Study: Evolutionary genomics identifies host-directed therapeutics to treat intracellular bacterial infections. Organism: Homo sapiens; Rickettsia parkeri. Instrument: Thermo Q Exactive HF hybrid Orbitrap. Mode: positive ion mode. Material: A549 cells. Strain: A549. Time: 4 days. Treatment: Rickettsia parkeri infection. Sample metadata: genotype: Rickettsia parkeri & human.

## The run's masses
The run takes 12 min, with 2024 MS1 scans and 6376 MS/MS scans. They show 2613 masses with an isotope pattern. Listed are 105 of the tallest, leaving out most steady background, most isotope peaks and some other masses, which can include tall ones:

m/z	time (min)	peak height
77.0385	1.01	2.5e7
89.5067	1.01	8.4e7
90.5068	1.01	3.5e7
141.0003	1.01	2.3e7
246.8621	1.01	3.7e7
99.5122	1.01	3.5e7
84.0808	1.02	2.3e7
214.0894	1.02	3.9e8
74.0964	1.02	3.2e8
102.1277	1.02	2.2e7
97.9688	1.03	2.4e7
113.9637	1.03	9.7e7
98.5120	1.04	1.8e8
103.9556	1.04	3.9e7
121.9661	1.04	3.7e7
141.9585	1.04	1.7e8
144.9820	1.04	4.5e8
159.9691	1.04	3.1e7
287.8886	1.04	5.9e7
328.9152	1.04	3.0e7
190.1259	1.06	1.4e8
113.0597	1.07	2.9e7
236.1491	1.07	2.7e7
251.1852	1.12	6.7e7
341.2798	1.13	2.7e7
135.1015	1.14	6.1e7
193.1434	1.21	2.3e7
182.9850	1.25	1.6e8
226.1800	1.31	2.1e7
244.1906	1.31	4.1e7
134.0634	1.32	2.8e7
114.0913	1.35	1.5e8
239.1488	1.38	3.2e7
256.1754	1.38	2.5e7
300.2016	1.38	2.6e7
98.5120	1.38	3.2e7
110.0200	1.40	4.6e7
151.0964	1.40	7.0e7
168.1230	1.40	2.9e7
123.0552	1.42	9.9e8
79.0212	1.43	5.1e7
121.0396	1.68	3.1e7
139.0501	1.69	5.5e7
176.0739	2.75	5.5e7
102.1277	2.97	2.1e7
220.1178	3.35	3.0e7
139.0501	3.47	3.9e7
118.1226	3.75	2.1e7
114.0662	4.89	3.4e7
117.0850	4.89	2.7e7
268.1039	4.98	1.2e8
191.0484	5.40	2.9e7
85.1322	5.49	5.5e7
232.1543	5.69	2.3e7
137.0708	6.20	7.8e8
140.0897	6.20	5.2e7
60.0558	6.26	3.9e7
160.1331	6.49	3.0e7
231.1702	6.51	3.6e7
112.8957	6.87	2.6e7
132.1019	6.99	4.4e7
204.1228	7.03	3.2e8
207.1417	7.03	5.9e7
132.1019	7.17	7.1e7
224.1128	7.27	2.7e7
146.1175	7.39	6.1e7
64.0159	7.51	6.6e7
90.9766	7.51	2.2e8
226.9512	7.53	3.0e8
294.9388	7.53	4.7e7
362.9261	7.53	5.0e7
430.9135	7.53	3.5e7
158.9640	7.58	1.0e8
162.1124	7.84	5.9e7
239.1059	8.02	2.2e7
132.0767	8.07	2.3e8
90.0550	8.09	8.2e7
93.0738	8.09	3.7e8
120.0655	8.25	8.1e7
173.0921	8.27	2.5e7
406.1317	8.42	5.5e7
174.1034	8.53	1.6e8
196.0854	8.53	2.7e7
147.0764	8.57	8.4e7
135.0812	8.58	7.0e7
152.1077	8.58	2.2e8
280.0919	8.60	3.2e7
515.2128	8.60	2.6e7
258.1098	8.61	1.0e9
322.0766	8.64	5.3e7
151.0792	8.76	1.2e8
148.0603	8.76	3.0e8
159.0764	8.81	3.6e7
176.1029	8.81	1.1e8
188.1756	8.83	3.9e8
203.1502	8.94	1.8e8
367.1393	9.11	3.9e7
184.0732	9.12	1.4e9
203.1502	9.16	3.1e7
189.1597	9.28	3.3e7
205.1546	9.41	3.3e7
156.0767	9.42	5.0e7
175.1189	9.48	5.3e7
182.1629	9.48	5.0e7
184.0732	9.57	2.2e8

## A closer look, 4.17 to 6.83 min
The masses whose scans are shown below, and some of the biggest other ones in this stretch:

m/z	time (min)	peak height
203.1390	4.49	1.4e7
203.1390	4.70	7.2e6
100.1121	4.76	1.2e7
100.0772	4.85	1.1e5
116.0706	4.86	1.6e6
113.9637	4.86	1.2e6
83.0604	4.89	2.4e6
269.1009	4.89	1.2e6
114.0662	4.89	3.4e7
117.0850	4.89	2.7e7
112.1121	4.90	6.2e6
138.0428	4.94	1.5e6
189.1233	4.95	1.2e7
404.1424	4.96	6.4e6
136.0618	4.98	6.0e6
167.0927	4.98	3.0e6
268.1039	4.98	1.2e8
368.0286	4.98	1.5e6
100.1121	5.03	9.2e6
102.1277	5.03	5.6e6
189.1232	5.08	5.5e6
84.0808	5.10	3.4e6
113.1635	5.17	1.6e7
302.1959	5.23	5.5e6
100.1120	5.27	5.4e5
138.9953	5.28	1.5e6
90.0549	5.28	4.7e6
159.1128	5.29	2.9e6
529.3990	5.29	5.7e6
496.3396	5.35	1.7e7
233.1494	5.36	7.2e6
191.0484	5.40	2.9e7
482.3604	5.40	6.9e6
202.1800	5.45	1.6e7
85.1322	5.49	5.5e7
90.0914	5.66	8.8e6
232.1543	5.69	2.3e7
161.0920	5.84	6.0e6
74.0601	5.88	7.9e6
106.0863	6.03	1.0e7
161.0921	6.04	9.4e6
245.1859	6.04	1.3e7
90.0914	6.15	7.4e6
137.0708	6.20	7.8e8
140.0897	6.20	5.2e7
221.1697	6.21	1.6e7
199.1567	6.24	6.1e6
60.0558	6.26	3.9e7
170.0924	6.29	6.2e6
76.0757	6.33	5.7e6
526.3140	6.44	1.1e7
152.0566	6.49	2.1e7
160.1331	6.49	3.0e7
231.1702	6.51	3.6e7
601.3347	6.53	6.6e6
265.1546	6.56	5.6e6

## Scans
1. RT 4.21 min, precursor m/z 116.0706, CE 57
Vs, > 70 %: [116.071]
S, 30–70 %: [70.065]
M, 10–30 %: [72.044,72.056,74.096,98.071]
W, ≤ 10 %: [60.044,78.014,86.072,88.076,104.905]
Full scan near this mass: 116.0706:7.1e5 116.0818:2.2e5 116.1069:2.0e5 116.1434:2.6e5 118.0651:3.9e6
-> Tentatively Proline, O=C(O)C1CCCN1 or a related isomer (C5H9NO2, [M+H]+). Likely class: Carboxylic acids and derivatives.
Structure candidates for C5H9NO2 [M+H]+, most likely first:
Proline, O=C(O)C1CCCN1 (0.37)
none of these (0.63)
Peak assignments:
60.044: C2H6NO+ (loss of C3H4O)
70.065: C4H8N+ (loss of CH2O2)
72.044: C3H6NO+ (loss of C2H4O)
88.076: C4H10NO+ (loss of CO)
116.071: C5H10NO2+ precursor

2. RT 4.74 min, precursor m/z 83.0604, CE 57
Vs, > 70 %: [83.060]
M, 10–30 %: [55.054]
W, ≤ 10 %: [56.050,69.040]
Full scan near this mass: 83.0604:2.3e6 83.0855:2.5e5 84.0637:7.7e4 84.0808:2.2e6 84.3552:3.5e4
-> Likely formula C4H6N2 ([M+H]+, ion C4H7N2+).

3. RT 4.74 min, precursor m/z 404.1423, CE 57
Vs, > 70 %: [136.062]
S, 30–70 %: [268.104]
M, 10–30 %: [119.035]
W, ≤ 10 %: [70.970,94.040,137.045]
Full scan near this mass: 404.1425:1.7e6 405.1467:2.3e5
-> Formula candidates: C15H18N9O5+ 0.73. If right, neutral C15H17N9O5, [M+H]+. If C15H18N9O5+: fragments: 268.104 C10H14N5O4+, 136.062 C5H6N5+, 119.035 C5H3N4+.

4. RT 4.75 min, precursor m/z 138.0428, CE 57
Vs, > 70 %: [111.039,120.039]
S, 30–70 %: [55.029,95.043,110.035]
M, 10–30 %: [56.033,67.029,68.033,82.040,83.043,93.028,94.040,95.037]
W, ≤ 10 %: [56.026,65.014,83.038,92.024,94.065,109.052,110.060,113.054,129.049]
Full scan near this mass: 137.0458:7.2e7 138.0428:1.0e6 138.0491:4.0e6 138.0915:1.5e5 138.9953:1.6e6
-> By mass alone: 110.035 C4H4N3O+, 92.024 C4H2N3+, 82.040 C3H4N3+, 67.029 C3H3N2+, 55.029 C2H3N2+. The spectrum may be mixed.

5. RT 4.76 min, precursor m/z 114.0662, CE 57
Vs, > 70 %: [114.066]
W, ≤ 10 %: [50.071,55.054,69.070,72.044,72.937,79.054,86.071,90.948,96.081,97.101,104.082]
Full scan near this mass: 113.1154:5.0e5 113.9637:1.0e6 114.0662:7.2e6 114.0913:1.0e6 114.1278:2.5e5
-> Likely formula C4H7N3O ([M+H]+, ion C4H8N3O+).

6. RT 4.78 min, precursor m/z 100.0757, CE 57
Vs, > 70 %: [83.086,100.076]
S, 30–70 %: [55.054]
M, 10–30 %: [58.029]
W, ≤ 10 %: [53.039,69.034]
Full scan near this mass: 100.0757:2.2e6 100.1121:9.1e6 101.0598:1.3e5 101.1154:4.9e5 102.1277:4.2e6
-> The ion is C5H10NO+. The spectrum may be mixed.

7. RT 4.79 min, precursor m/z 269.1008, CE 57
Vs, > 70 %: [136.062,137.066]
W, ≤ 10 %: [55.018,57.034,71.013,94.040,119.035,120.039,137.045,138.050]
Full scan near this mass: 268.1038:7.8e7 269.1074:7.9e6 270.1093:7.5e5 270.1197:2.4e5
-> By mass alone: 136.062 C5H6N5+, 119.035 C5H3N4+. The spectrum may be mixed.

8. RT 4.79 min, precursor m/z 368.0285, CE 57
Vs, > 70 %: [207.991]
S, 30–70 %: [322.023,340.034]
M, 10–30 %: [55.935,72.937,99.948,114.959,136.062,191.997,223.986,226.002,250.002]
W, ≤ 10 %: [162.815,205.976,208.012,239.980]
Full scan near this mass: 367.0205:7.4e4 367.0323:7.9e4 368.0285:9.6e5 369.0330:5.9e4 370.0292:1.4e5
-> Neutral losses: CO to 340.034, CH2O2 to 322.023, C6H8O6 to 191.997. By mass alone: 136.062 C5H6N5+.

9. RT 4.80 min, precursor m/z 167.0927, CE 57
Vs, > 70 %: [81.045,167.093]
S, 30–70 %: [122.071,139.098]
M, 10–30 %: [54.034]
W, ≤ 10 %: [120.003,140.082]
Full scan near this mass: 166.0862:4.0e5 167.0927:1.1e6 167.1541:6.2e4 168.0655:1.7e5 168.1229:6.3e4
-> Tentatively 4-amino-5-formamidomethyl-2-methylpyrimidine, Cc1ncc(CNC=O)c(N)n1 (C7H10N4O, [M+H]+).
Structure candidates for C7H10N4O [M+H]+, most likely first:
4-amino-5-formamidomethyl-2-methylpyrimidine, Cc1ncc(CNC=O)c(N)n1 (0.63)
none of these (0.37)
Peak assignments:
54.034: C3H4N+ (loss of C4H7N3O)
81.045: C4H5N2+ (loss of C3H6N2O)
122.071: C6H8N3+ (loss of CH3NO)
139.098: C6H11N4+ (loss of CO)
167.093: C7H11N4O+ precursor

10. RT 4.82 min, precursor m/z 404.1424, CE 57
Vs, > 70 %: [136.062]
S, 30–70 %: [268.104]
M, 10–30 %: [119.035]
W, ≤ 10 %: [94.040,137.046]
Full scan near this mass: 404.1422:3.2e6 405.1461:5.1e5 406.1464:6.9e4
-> Formula candidates: C15H18N9O5+ 0.80. If right, neutral C15H17N9O5, [M+H]+. If C15H18N9O5+: assigned ions: 268.104 C10H14N5O4+, 136.062 C5H6N5+, 119.035 C5H3N4+.

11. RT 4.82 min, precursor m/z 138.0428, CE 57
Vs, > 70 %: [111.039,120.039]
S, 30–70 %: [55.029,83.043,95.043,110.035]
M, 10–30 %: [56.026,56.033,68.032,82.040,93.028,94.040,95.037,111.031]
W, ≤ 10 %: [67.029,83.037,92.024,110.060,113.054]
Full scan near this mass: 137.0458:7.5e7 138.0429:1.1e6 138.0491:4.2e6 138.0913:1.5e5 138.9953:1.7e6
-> By mass alone: 110.035 C4H4N3O+, 94.040 C4H4N3+, 92.024 C4H2N3+, 82.040 C3H4N3+, 67.029 C3H3N2+, 55.029 C2H3N2+. The spectrum may be mixed.

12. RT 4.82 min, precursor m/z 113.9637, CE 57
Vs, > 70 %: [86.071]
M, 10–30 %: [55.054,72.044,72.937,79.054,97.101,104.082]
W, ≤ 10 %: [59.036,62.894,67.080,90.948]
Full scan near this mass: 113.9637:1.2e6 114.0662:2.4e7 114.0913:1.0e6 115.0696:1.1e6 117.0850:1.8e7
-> Reads as iron adduct ion (FeC2H4NO+). This scan alone may not settle the call. The spectrum may be mixed.

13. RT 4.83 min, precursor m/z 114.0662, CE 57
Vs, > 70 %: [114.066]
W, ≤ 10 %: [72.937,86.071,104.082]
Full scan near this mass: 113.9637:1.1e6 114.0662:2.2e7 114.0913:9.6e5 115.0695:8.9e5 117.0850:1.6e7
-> Likely formula C4H7N3O ([M+H]+, ion C4H8N3O+).
Structure candidates for C4H7N3O [M+H]+, most likely first:
Creatinine, CN1CC(=O)NC1=N (0.11)
none of these (0.89)
Peak assignments:
86.071: C3H8N3+ (loss of CO)
114.066: C4H8N3O+ precursor

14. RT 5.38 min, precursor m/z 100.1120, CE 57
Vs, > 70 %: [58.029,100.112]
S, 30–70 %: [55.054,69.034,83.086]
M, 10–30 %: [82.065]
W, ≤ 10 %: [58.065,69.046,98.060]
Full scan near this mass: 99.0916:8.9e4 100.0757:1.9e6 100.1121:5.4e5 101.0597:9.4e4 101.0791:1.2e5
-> The ion is C6H14N+. This scan alone may not settle the call. The spectrum may be mixed.

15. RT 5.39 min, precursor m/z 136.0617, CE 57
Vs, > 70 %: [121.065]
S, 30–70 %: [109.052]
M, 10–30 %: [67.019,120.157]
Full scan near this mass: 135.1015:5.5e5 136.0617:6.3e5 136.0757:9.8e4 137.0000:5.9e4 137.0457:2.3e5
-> Ion formula probably C5H6N5+. Possibly formed in the source. Some main peaks are unassigned, so the spectrum may be mixed.

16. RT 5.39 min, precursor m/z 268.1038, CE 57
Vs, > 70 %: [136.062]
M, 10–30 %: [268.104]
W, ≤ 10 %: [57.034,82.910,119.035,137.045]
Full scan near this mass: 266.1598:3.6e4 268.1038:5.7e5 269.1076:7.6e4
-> Likely Adenosine, Nc1ncnc2c1ncn2C1OC(CO)C(O)C1O (C10H13N5O4, [M+H]+). Likely class: Purine nucleosides.
Structure candidates for C10H13N5O4 [M+H]+, most likely first:
Adenosine, Nc1ncnc2c1ncn2C1OC(CO)C(O)C1O (0.88)
none of these (0.12)
Peak assignments:
119.035: C5H3N4+ (loss of C5H11NO4)
136.062: C5H6N5+ protonated adenine
268.104: C10H14N5O4+ precursor

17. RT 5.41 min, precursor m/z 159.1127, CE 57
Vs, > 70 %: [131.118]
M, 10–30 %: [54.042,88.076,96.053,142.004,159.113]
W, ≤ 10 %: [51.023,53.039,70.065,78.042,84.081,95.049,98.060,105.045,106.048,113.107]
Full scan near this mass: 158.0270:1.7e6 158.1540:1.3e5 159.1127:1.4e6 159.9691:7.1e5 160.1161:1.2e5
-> Likely 4-(2-hydroxyethyl)piperazine-1-carbaldehyde, O=CN1CCN(CCO)CC1 (C7H14N2O2, [M+H]+). Likely class: Diazinanes.
Structure candidates for C7H14N2O2 [M+H]+, most likely first:
4-(2-hydroxyethyl)piperazine-1-carbaldehyde, O=CN1CCN(CCO)CC1 (0.72)
1-(2-hydroxyethyl)-3-methylpiperazin-2-one, CC1NCCN(CCO)C1=O (0.06)
none of these (0.22)
Peak assignments:
53.039: C4H5+ (loss of C3H10N2O2)
70.065: C4H8N+ (loss of C3H7NO2)
88.076: C4H10NO+ (loss of C3H5NO)
95.049: C6H7O+
131.118: C6H15N2O+ (loss of CO)
159.113: C7H15N2O2+ precursor

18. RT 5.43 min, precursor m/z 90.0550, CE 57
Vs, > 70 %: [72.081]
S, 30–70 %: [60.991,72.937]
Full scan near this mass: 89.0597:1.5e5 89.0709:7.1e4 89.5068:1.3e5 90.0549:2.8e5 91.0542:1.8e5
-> Ion formula probably C3H8NO2+. Some main peaks are unassigned, so the spectrum may be mixed.

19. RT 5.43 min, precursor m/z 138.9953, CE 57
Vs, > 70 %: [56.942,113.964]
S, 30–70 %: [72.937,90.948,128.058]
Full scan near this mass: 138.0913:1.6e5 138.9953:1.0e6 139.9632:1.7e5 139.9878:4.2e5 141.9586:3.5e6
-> Likely inorganic or metal-containing ion.

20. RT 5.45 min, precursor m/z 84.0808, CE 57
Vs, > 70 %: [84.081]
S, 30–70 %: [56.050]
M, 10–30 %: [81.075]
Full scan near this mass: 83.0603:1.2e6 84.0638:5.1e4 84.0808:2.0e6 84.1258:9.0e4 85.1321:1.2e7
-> The ion is C5H10N+. This scan alone may not settle the call.
Structure candidates for C5H9N [M+H]+, most likely first:
Pentanenitrile, CCCCC#N (0.25)
2-Methylbutyronitrile, CCC(C)C#N (0.04)
1-methyl-1-azaspiro[2.2]pentane, CN1CC12CC2 (0.04)
none of these (0.67)
Peak assignments:
56.050: C3H6N+ (loss of C2H4)
84.081: C5H10N+ precursor

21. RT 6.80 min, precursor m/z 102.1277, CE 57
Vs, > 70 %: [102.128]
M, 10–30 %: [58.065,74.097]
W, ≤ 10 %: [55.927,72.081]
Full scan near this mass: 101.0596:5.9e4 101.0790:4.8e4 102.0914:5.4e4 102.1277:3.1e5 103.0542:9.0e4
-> Likely Triethylamine, CCN(CC)CC (C6H15N, [M+H]+). Likely class: Organonitrogen compounds.
Structure candidates for C6H15N [M+H]+, most likely first:
Triethylamine, CCN(CC)CC (0.76)
none of these (0.24)
Peak assignments:
58.065: C3H8N+ (loss of C3H8)
72.081: C4H10N+ (loss of C2H6)
74.097: C4H12N+ (loss of C2H4)
102.128: C6H16N+ precursor

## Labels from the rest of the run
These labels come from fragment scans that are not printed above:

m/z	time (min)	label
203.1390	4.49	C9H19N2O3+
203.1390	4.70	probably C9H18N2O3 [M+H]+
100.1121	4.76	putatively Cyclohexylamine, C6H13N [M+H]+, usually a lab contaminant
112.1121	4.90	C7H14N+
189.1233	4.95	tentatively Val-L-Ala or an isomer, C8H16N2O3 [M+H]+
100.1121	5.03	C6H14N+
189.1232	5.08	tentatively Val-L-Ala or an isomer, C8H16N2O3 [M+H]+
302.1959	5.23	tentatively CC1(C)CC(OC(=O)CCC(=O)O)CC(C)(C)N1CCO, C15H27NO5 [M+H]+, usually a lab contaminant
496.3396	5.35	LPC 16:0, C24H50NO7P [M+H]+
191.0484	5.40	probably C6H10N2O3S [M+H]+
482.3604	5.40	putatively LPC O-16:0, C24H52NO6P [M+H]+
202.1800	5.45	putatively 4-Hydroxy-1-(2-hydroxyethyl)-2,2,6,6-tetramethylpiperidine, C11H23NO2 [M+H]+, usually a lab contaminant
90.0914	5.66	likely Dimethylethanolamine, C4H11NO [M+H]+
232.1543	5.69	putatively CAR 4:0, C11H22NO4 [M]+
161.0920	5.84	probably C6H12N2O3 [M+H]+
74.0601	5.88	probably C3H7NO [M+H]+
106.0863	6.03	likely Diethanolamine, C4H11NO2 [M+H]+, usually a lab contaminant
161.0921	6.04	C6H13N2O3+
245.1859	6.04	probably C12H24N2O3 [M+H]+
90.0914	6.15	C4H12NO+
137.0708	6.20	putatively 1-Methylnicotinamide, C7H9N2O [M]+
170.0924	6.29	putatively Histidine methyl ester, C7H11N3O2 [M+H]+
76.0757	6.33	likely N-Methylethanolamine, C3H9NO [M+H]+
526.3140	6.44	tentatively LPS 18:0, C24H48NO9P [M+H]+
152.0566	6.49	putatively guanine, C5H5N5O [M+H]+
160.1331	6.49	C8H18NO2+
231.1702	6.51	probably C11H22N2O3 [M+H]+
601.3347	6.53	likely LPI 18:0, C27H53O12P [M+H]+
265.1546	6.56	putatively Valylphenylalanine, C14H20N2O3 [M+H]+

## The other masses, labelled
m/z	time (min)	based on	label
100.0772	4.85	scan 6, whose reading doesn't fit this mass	no label
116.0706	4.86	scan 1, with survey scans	probably an isotope peak of 114.0662, and not the ion that its scan alone suggests
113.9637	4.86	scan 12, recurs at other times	probably an iron adduct ion (perhaps background, or a peak's tail)
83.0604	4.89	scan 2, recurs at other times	probably C4H6N2 [M+H]+ (perhaps background, or a peak's tail)
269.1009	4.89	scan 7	no label
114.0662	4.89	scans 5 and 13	probably C4H7N3O [M+H]+
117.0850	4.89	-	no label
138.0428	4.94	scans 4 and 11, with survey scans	probably an isotope peak of 137.0457
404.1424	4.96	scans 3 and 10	no label
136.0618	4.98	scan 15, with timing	C5H6N5+, probably an in-source fragment of the molecule that gives 268.1039 (likely Adenosine)
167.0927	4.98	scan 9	tentatively 4-amino-5-formamidomethyl-2-methylpyrimidine, C7H10N4O [M+H]+
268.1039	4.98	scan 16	likely Adenosine, C10H13N5O4 [M+H]+
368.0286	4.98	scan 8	no label
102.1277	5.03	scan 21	likely Triethylamine, C6H15N [M+H]+, usually a lab contaminant
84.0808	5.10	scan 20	probably C5H10N+
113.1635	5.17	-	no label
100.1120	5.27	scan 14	probably C6H14N+ (the spectrum may be mixed)
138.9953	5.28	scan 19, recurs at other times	probably an inorganic or metal-containing ion (perhaps background, or a peak's tail)
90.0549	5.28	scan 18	tentatively C3H8NO2+ (the spectrum may be mixed)
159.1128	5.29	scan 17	likely 4-(2-hydroxyethyl)piperazine-1-carbaldehyde, C7H14N2O2 [M+H]+, usually a lab contaminant
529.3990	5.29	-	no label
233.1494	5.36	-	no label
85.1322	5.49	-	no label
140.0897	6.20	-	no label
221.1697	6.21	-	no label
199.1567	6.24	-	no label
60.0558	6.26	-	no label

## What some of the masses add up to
- At 4.98 min, 2 masses probably come from one molecule, likely Adenosine (C10H13N5O4): 268.1039 [M+H]+ and 136.0618 fragment.